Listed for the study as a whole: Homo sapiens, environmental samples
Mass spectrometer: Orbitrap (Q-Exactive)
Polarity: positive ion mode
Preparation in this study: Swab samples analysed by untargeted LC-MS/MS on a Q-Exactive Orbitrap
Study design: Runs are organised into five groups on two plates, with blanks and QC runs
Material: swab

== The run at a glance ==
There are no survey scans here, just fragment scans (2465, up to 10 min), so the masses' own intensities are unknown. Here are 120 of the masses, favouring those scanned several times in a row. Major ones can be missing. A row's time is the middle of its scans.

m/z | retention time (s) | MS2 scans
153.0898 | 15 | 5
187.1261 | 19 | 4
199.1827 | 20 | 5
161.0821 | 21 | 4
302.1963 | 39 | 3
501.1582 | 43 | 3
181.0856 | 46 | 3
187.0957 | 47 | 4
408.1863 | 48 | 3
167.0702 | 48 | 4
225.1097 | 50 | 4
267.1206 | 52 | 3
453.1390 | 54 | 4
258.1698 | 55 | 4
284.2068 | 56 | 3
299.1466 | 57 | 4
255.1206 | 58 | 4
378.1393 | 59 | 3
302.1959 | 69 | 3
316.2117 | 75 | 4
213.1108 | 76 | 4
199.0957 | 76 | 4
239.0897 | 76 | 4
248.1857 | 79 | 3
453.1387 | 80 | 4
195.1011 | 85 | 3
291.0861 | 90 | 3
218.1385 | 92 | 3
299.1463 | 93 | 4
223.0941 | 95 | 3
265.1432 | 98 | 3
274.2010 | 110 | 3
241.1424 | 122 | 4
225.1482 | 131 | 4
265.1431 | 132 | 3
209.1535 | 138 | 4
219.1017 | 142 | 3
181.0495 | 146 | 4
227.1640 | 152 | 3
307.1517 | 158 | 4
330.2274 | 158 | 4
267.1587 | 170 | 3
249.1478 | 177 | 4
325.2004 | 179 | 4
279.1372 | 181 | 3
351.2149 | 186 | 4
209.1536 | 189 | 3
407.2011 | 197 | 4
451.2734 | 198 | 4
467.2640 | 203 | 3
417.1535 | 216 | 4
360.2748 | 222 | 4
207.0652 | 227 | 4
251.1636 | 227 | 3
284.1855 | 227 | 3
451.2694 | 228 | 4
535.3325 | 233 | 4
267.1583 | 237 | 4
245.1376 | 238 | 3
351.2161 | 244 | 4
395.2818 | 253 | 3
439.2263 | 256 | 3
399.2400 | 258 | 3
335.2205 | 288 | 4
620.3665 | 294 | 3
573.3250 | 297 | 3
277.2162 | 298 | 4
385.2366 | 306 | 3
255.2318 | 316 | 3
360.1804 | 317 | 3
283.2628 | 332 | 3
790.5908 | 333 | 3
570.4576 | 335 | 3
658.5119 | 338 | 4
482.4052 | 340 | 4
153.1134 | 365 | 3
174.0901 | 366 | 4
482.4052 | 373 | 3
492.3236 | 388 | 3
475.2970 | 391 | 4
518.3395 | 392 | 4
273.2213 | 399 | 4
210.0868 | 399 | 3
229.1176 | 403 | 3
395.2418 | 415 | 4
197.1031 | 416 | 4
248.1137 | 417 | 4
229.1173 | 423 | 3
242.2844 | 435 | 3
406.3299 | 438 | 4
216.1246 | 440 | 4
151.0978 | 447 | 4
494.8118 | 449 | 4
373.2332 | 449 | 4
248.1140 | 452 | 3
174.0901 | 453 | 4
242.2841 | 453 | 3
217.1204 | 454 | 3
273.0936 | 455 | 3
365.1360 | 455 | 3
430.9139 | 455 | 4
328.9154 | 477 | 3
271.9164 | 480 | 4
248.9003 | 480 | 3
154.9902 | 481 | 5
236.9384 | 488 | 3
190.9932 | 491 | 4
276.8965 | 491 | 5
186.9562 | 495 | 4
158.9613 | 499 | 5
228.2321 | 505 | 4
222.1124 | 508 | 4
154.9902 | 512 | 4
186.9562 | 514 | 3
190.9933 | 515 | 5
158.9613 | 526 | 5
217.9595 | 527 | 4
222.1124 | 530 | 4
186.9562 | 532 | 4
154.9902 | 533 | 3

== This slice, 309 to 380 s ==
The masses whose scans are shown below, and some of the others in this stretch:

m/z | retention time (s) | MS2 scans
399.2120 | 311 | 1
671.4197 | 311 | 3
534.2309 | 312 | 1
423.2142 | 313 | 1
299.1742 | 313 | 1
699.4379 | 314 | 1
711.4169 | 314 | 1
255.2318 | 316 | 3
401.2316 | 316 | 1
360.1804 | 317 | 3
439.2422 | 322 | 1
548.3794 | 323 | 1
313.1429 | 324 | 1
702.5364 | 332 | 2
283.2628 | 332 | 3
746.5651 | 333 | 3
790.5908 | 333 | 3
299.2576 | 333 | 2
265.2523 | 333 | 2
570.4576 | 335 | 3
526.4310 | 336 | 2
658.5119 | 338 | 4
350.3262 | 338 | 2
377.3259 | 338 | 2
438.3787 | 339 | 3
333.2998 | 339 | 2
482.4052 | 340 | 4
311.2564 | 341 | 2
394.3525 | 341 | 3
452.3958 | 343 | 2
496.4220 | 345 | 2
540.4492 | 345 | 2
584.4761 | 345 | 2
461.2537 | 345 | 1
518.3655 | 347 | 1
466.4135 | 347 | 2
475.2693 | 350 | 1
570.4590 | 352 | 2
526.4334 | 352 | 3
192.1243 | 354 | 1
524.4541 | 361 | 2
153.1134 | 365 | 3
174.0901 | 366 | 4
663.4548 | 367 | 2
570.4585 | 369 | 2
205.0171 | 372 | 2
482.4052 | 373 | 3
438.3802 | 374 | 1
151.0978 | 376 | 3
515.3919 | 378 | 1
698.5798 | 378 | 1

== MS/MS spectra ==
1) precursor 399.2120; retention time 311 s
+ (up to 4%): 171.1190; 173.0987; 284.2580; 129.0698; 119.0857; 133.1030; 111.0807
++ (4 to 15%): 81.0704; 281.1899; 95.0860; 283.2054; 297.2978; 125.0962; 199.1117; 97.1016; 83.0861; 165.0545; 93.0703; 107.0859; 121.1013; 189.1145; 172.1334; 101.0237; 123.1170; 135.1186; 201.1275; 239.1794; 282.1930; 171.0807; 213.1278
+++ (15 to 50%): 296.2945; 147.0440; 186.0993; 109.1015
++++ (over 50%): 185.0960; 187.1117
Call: Low-mass fragments fit 109.1015 C8H13+, 107.0859 C8H11+, 97.1016 C7H13+, 95.0860 C7H11+, 93.0703 C7H9+, 83.0861 C6H11+, 81.0704 C6H9+.

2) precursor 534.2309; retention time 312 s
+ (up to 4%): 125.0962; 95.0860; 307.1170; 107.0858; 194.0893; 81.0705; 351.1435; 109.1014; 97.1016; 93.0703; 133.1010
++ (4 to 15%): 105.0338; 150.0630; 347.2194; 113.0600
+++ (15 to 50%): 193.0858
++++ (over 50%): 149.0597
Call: Likely formula C27H32O10 ([M+NH4]+, ion C27H36NO10+). (p = 0.90). Likely class: Benzene and substituted derivatives.
Candidates for C27H32O10 [M+NH4]+, with the chance of each:
  O=C(CCCC(=O)OCCOCCOC(=O)c1ccccc1)OCCOCCOC(=O)c1ccccc1 (in silico) (0.17)
  CC(CC(=O)OCCOCCOC(=O)c1ccccc1)C(=O)OCCOCCOC(=O)c1ccccc1 (in silico) (0.03)
  not listed (0.80)
Peak formulas, by exact mass:
  m/z 105.0338 C7H5O+
  m/z 113.0600 C6H9O2+
  m/z 149.0597 C9H9O2+
  m/z 193.0858 C11H13O3+

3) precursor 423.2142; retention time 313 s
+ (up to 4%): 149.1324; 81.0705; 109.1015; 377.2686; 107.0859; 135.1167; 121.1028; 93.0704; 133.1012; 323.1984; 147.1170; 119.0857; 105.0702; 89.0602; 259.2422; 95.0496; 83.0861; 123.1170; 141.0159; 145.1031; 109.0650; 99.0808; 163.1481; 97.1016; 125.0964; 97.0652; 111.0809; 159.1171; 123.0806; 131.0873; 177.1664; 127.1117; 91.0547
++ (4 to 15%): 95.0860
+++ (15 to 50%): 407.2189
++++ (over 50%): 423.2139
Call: Likely formula C24H32O5 ([M+Na]+, ion C24H32NaO5+). (p = 0.83).
Candidates for C24H32O5 [M+Na]+, with the chance of each:
  Abiesadine q, CC(C)c1ccc2c(c1)C(=O)CC1C(C)(COC(=O)CCC(=O)O)CCCC21C (0.21)
  not listed (0.79)
Peak formulas, by exact mass:
  m/z 81.0705 C6H9+
  m/z 83.0861 C6H11+
  m/z 91.0547 C7H7+
  m/z 93.0704 C7H9+
  m/z 95.0496 C6H7O+
  m/z 95.0860 C7H11+
  m/z 97.0652 C6H9O+
  m/z 97.1016 C7H13+
  m/z 99.0808 C6H11O+
  m/z 105.0702 C8H9+
  m/z 107.0859 C8H11+
  m/z 109.0650 C7H9O+
  m/z 109.1015 C8H13+
  m/z 111.0809 C7H11O+
  m/z 119.0857 C9H11+
  m/z 123.1170 C9H15+
  m/z 127.1117 C8H15O+
  m/z 135.1167 C10H15+
  m/z 141.0159 C4H6NaO4+
  m/z 147.1170 C11H15+
  m/z 149.1324 C11H17+
  m/z 159.1171 C12H15+
  m/z 163.1481 C12H19+
  m/z 323.1984 C20H28NaO2+ (loss of C4H4O3)
  m/z 423.2139 precursor

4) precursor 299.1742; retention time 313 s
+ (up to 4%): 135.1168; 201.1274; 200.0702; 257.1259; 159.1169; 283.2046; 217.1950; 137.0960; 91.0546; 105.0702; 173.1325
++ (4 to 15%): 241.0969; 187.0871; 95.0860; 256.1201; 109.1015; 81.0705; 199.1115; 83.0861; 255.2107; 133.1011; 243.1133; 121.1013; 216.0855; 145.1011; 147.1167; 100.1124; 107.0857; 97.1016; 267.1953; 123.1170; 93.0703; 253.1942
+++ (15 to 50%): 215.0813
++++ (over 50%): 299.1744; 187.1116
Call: Tentative composition C18H23N2O2+. (p = 0.58).
Peak formulas, by exact mass:
  m/z 81.0705 C6H9+
  m/z 83.0861 C6H11+
  m/z 91.0546 C7H7+
  m/z 93.0703 C7H9+
  m/z 95.0860 C7H11+
  m/z 97.1016 C7H13+
  m/z 100.1124 C6H14N+ (loss of C12H9NO2)
  m/z 105.0702 C8H9+ (loss of C10H14N2O2)
  m/z 107.0857 C8H11+ (loss of C10H12N2O2)
  m/z 109.1015 C8H13+ (loss of C10H10N2O2)
  m/z 123.1170 C9H15+ (loss of C9H8N2O2)
  m/z 135.1168 C10H15+ (loss of C8H8N2O2)
  m/z 137.0960 C9H13O+ (loss of C9H10N2O)
  m/z 145.1011 C11H13+ (loss of C7H10N2O2)
  m/z 147.1167 C11H15+ (loss of C7H8N2O2)
  m/z 159.1169 C12H15+ (loss of C6H8N2O2)
  m/z 173.1325 C13H17+ (loss of C5H6N2O2)
  m/z 187.0871 C11H11N2O+ (loss of C7H12O)
  m/z 187.1116 C13H15O+ (loss of C5H8N2O)
  m/z 199.1115 C14H15O+ (loss of C4H8N2O)
  m/z 200.0702 C12H10NO2+ (loss of C6H13N)
  m/z 201.1274 C14H17O+ (loss of C4H6N2O)
  m/z 215.0813 C12H11N2O2+ (loss of C6H12)
  m/z 241.0969 C14H13N2O2+ (loss of C4H10)
  m/z 243.1133 C14H15N2O2+ (loss of C4H8)
  m/z 256.1201 C15H16N2O2+•
  m/z 299.1744 precursor

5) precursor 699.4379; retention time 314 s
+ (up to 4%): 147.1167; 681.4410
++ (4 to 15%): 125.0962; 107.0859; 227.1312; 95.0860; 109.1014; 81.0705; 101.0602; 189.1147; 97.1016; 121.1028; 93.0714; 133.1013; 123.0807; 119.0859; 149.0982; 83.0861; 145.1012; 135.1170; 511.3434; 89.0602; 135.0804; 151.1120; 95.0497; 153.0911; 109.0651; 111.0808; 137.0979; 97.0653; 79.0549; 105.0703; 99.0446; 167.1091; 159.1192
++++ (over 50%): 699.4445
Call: Low-mass fragments fit 151.1120 C10H15O+, 147.1167 C11H15+, 145.1012 C11H13+, 135.1170 C10H15+, 119.0859 C9H11+, 111.0808 C7H11O+, 109.1014 C8H13+, 109.0651 C7H9O+, 107.0859 C8H11+, 105.0703 C8H9+, 101.0602 C5H9O2+, 99.0446 C5H7O2+, 97.1016 C7H13+, 97.0653 C6H9O+, 95.0860 C7H11+, 95.0497 C6H7O+, 89.0602 C4H9O2+, 83.0861 C6H11+, 81.0705 C6H9+, 79.0549 C6H7+. Possible markers: 89.0602 (polyethylene glycol unit).

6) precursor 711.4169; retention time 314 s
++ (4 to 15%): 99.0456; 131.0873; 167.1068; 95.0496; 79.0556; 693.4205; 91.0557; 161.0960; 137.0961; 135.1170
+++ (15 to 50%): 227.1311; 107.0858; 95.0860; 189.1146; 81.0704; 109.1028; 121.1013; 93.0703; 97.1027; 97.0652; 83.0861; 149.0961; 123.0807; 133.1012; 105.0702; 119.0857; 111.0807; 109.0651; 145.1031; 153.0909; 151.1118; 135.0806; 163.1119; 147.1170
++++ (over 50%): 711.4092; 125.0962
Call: Low-mass fragments fit 163.1119 C11H15O+, 151.1118 C10H15O+, 147.1170 C11H15+, 137.0961 C9H13O+, 135.1170 C10H15+, 119.0857 C9H11+, 111.0807 C7H11O+, 109.0651 C7H9O+, 107.0858 C8H11+, 105.0702 C8H9+, 97.0652 C6H9O+, 95.0860 C7H11+, 95.0496 C6H7O+, 93.0703 C7H9+, 83.0861 C6H11+, 81.0704 C6H9+.

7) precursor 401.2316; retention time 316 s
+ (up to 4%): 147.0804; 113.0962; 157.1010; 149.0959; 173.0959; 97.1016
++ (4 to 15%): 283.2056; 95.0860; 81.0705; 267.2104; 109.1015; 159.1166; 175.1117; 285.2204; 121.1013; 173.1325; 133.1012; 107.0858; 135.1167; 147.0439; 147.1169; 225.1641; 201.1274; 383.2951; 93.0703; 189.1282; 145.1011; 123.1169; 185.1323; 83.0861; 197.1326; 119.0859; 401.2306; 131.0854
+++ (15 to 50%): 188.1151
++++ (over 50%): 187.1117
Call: Elutes with scan 3, and the two masses fit one molecule, C24H32O5, as [M+Na]+ there and [M+H]+ here. [M+H]+ of C24H32O5; a weak lead is Abiesadine q, CC(C)c1ccc2c(c1)C(=O)CC1C(C)(COC(=O)CCC(=O)O)CCCC21C or something close to it. (p = 0.51). Likely class: Prenol lipids.
Candidates for C24H32O5 [M+H]+, with the chance of each:
  Abiesadine q, CC(C)c1ccc2c(c1)C(=O)CC1C(C)(COC(=O)CCC(=O)O)CCCC21C (0.44)
  COC(=O)CC(=O)OCC1(C)CCCC2(C)c3ccc(C(C)C)cc3C(=O)CC12 (in silico) (0.04)
  not listed (0.52)
Peak formulas, by exact mass:
  m/z 81.0705 C6H9+
  m/z 83.0861 C6H11+
  m/z 93.0703 C7H9+
  m/z 95.0860 C7H11+
  m/z 107.0858 C8H11+
  m/z 109.1015 C8H13+
  m/z 119.0859 C9H11+
  m/z 123.1169 C9H15+
  m/z 131.0854 C10H11+
  m/z 135.1167 C10H15+
  m/z 145.1011 C11H13+
  m/z 147.0439 C9H7O2+
  m/z 147.1169 C11H15+
  m/z 159.1166 C12H15+
  m/z 173.1325 C13H17+
  m/z 175.1117 C12H15O+
  m/z 185.1323 C14H17+
  m/z 187.1117 C13H15O+
  m/z 189.1282 C13H17O+
  m/z 197.1326 C15H17+
  m/z 201.1274 C14H17O+
  m/z 225.1641 C17H21+ (loss of C7H12O5)
  m/z 267.2104 C20H27+ (loss of C4H6O5)
  m/z 283.2056 C20H27O+ (loss of C4H6O4)
  m/z 285.2204 C20H29O+ (loss of C4H4O4)
  m/z 401.2306 precursor

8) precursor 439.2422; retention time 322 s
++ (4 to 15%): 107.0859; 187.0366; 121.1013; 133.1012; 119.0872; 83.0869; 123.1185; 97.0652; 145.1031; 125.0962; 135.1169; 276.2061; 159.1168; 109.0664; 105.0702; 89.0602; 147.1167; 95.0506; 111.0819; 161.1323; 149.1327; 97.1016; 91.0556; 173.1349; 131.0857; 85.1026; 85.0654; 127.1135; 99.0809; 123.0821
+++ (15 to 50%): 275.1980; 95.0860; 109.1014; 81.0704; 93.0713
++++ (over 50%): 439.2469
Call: Low-mass fragments fit 161.1323 C12H17+, 159.1168 C12H15+, 149.1327 C11H17+, 147.1167 C11H15+, 135.1169 C10H15+, 131.0857 C10H11+, 109.1014 C8H13+, 107.0859 C8H11+, 105.0702 C8H9+, 99.0809 C6H11O+, 97.1016 C7H13+, 97.0652 C6H9O+, 95.0860 C7H11+, 89.0602 C4H9O2+, 85.0654 C5H9O+, 81.0704 C6H9+. Possible markers: 89.0602 (polyethylene glycol unit).

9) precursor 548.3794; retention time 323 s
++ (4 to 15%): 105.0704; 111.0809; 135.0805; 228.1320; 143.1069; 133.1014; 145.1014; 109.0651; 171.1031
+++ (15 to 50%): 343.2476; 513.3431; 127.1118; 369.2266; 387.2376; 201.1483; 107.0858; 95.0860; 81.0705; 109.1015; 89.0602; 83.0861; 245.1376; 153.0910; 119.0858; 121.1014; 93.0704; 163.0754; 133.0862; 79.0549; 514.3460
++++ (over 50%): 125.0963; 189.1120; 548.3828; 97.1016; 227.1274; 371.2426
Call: Tentative composition C28H54NO9+.
Peak formulas, by exact mass:
  m/z 79.0549 C6H7+
  m/z 81.0705 C6H9+
  m/z 83.0861 C6H11+
  m/z 89.0602 C4H9O2+
  m/z 93.0704 C7H9+
  m/z 95.0860 C7H11+
  m/z 97.1016 C7H13+
  m/z 105.0704 C8H9+
  m/z 107.0858 C8H11+
  m/z 109.0651 C7H9O+
  m/z 109.1015 C8H13+
  m/z 111.0809 C7H11O+
  m/z 119.0858 C9H11+
  m/z 127.1118 C8H15O+
  m/z 143.1069 C8H15O2+
  m/z 145.1014 C11H13+
  m/z 153.0910 C9H13O2+
  m/z 163.0754 C10H11O2+
  m/z 189.1120 C9H17O4+
  m/z 201.1483 C11H21O3+
  m/z 227.1274 C12H19O4+
  m/z 245.1376 C12H21O5+
  m/z 343.2476 C19H35O5+
  m/z 371.2426 C20H35O6+ (loss of C8H19NO3)
  m/z 387.2376 C20H35O7+ (loss of C8H19NO2)
  m/z 513.3431 C28H49O8+ (loss of H2O + NH3)
  m/z 548.3828 precursor

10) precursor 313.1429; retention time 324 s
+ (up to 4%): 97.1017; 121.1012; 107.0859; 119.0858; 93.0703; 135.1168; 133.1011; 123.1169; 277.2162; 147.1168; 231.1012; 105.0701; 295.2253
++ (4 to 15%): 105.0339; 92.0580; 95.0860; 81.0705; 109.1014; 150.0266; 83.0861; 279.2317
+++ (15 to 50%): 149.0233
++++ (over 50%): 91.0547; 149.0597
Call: Likely formula C19H20O4 ([M+H]+, ion C19H21O4+). (p = 0.79).
Peak formulas, by exact mass:
  m/z 81.0705 C6H9+
  m/z 83.0861 C6H11+
  m/z 91.0547 C7H7+
  m/z 95.0860 C7H11+
  m/z 105.0339 C7H5O+
  m/z 109.1014 C8H13+
  m/z 149.0233 C8H5O3+ (loss of C11H16O)
  m/z 149.0597 C9H9O2+ (loss of C10H12O2)

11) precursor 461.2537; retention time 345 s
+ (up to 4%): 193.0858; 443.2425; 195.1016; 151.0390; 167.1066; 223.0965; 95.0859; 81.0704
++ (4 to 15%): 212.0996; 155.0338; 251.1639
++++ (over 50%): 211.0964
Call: Likely formula C26H36O7 ([M+H]+, ion C26H37O7+). (p = 0.86).
Candidates for C26H36O7 [M+H]+, with the chance of each:
  CC(C)CC(=O)c1c(O)cc(O)c(C(CC(C)C)C2=C(O)C(C)(C)C(=O)C(C)(C)C2=O)c1O (0.34)
  CC(C)CC(=O)c1c(O)cc(O)c2c1OC1(O)C(=C(O)C(C)(C)C(=O)C1(C)C)C2CC(C)C (0.12)
  CCCCC(=O)c1c(O)cc(O)c(C(CC(C)C)C2=C(O)C(C)(C)C(=O)C(C)(C)C2=O)c1O (0.09)
  not listed (0.45)
Peak formulas, by exact mass:
  m/z 155.0338 C7H7O4+
  m/z 211.0964 C11H15O4+
  m/z 251.1639 C15H23O3+

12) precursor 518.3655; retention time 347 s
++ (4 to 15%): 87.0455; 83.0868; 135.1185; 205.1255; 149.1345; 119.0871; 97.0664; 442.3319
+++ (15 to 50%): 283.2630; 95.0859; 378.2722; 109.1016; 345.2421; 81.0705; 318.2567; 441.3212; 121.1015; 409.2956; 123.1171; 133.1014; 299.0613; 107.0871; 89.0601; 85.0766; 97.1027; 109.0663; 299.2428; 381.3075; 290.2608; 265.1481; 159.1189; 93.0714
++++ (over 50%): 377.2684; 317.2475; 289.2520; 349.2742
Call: Low-mass fragments fit 123.1171 C9H15+, 109.1016 C8H13+, 95.0859 C7H11+, 89.0601 C4H9O2+, 85.0766 C4H9N2+, 81.0705 C6H9+. Possible markers: 89.0601 (polyethylene glycol unit).

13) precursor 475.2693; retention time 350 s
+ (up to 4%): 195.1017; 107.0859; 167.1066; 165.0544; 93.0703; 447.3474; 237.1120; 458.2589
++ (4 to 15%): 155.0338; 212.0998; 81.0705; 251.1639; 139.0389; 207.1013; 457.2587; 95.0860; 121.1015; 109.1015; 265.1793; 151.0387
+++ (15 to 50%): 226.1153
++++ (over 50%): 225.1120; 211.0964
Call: Low-mass fragments fit 139.0389 C7H7O3+, 95.0860 C7H11+, 81.0705 C6H9+.

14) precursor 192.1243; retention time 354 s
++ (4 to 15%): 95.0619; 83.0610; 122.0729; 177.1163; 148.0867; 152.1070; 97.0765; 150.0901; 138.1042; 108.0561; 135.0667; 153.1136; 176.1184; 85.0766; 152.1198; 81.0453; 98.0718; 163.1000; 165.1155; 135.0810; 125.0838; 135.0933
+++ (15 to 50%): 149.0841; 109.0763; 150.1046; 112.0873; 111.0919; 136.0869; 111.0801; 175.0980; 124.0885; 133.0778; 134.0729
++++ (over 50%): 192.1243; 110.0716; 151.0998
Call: The ion is C9H14N5+. This scan alone may not settle the call. (p = 0.98).
Peak formulas, by exact mass:
  m/z 81.0453 C4H5N2+ (loss of C5H9N3)
  m/z 83.0610 C4H7N2+ (loss of C5H7N3)
  m/z 85.0766 C4H9N2+ (loss of C5H5N3)
  m/z 97.0765 C5H9N2+ (loss of C4H5N3)
  m/z 98.0718 C4H8N3+ (loss of C5H6N2)
  m/z 108.0561 C5H6N3+ (loss of C4H8N2)
  m/z 109.0763 C6H9N2+ (loss of C3H5N3)
  m/z 110.0716 C5H8N3+ (loss of C4H6N2)
  m/z 111.0919 C6H11N2+ (loss of C3H3N3)
  m/z 112.0873 C5H10N3+ (loss of C4H4N2)
  m/z 136.0869 C7H10N3+ (loss of C2H4N2)
  m/z 148.0867 C8H10N3+ (loss of CH4N2)
  m/z 153.1136 C7H13N4+ (loss of C2HN)
  m/z 175.0980 C9H11N4+ (loss of NH3)
  m/z 192.1243 precursor

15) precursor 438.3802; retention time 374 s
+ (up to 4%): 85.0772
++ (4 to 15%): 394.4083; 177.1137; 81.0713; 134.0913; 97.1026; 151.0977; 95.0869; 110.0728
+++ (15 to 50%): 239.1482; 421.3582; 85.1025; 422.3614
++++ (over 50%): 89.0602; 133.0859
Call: Likely formula C23H48O6 ([M+NH4]+, ion C23H52NO6+). This scan alone may not settle the call. (p = 0.73).
Peak formulas, by exact mass:
  m/z 239.1482 C10H23O6+ (loss of C13H29N)

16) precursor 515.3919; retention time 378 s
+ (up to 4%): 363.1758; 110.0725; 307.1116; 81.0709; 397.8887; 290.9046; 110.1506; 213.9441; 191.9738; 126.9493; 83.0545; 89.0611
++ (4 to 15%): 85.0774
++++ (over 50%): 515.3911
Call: The ion is C27H56NaO7+. This ion alone may not settle the call.

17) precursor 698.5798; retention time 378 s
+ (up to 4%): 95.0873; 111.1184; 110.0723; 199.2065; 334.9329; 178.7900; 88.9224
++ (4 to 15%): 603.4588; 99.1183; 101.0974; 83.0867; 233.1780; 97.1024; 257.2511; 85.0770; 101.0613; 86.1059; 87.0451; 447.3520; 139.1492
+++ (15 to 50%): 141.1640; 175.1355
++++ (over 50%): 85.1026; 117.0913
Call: Tentative composition C37H80NO10+. This scan alone may not settle the call.

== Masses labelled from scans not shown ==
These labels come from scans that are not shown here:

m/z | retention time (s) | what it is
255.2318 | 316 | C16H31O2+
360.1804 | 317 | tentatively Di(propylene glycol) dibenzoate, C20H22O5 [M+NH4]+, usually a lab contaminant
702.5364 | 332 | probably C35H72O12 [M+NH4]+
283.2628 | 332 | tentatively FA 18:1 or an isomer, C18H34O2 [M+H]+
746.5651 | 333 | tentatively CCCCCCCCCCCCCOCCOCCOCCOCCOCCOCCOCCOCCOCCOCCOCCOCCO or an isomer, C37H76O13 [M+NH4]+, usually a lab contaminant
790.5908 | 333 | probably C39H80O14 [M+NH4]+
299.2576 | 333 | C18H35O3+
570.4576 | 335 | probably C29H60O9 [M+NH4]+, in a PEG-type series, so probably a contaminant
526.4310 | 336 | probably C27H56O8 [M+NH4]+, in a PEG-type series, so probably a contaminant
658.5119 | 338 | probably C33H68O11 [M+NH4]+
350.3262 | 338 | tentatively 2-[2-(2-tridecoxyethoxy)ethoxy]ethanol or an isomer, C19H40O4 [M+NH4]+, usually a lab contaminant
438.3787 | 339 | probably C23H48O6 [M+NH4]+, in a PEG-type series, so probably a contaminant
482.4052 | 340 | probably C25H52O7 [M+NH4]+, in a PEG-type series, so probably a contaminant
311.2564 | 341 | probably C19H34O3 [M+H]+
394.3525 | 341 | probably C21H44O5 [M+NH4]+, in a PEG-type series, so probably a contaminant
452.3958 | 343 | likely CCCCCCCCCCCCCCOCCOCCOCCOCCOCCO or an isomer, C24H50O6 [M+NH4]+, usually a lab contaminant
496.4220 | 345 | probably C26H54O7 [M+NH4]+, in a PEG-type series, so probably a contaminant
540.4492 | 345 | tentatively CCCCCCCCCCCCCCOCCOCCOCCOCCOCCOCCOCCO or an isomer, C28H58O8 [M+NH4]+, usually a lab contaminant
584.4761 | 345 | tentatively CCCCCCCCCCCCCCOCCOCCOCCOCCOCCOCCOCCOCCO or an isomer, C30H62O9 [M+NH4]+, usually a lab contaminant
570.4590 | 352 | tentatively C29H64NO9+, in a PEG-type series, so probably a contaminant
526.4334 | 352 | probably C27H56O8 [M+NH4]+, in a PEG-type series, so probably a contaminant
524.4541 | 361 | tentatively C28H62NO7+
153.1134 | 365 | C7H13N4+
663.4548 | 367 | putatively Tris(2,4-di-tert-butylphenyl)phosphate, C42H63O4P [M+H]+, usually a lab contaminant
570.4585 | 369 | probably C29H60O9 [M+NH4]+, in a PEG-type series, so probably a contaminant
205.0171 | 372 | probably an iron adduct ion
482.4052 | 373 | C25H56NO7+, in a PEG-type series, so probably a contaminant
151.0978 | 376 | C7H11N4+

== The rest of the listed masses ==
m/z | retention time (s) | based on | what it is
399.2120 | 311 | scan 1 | unlabelled
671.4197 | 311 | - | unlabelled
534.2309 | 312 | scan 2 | probably C27H32O10 [M+NH4]+
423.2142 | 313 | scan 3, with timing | probably [M+Na]+ of the molecule that gives 401.2316 (tentatively Abiesadine q or an isomer)
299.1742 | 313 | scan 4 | tentatively C18H23N2O2+
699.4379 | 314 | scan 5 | unlabelled
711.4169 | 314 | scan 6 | unlabelled
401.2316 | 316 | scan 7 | tentatively Abiesadine q or an isomer, C24H32O5 [M+H]+
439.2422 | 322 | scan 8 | unlabelled
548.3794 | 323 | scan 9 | tentatively C28H54NO9+
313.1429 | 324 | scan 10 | probably C19H20O4 [M+H]+
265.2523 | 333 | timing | probably [M+H-H2O]+ of the molecule that gives 283.2628 (tentatively FA 18:1 or an isomer)
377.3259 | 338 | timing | probably [M+H]+ of the molecule that gives 394.3525 (C21H44O5), in a PEG-type series, so probably a contaminant
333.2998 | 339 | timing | probably [M+H]+ of the molecule that gives 350.3262 (tentatively 2-[2-(2-tridecoxyethoxy)ethoxy]ethanol or an isomer), usually a lab contaminant
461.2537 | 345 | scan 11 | probably C26H36O7 [M+H]+
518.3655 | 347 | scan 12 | unlabelled
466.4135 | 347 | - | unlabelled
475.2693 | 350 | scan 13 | unlabelled
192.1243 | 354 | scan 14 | probably C9H14N5+
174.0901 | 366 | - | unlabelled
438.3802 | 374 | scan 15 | probably C23H48O6 [M+NH4]+, in a PEG-type series, so probably a contaminant
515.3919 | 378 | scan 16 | probably C27H56NaO7+
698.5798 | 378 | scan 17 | tentatively C37H80NO10+

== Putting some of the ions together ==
- At 316 s, 2 masses probably come from one molecule, tentatively Abiesadine q or an isomer (C24H32O5): 401.2316 [M+H]+ and 423.2142 [M+Na]+.
- At 332 s, 2 masses probably come from one molecule, tentatively FA 18:1 or an isomer (C18H34O2): 283.2628 [M+H]+ and 265.2523 [M+H-H2O]+.
- At 338 s, 2 masses probably come from one molecule, tentatively 2-[2-(2-tridecoxyethoxy)ethoxy]ethanol or an isomer (C19H40O4), usually a lab contaminant: 350.3262 [M+NH4]+ and 333.2998 [M+H]+.
- At 341 s, 2 masses probably come from one molecule, C21H44O5, in a PEG-type series, so probably a contaminant: 394.3525 [M+NH4]+ and 377.3259 [M+H]+.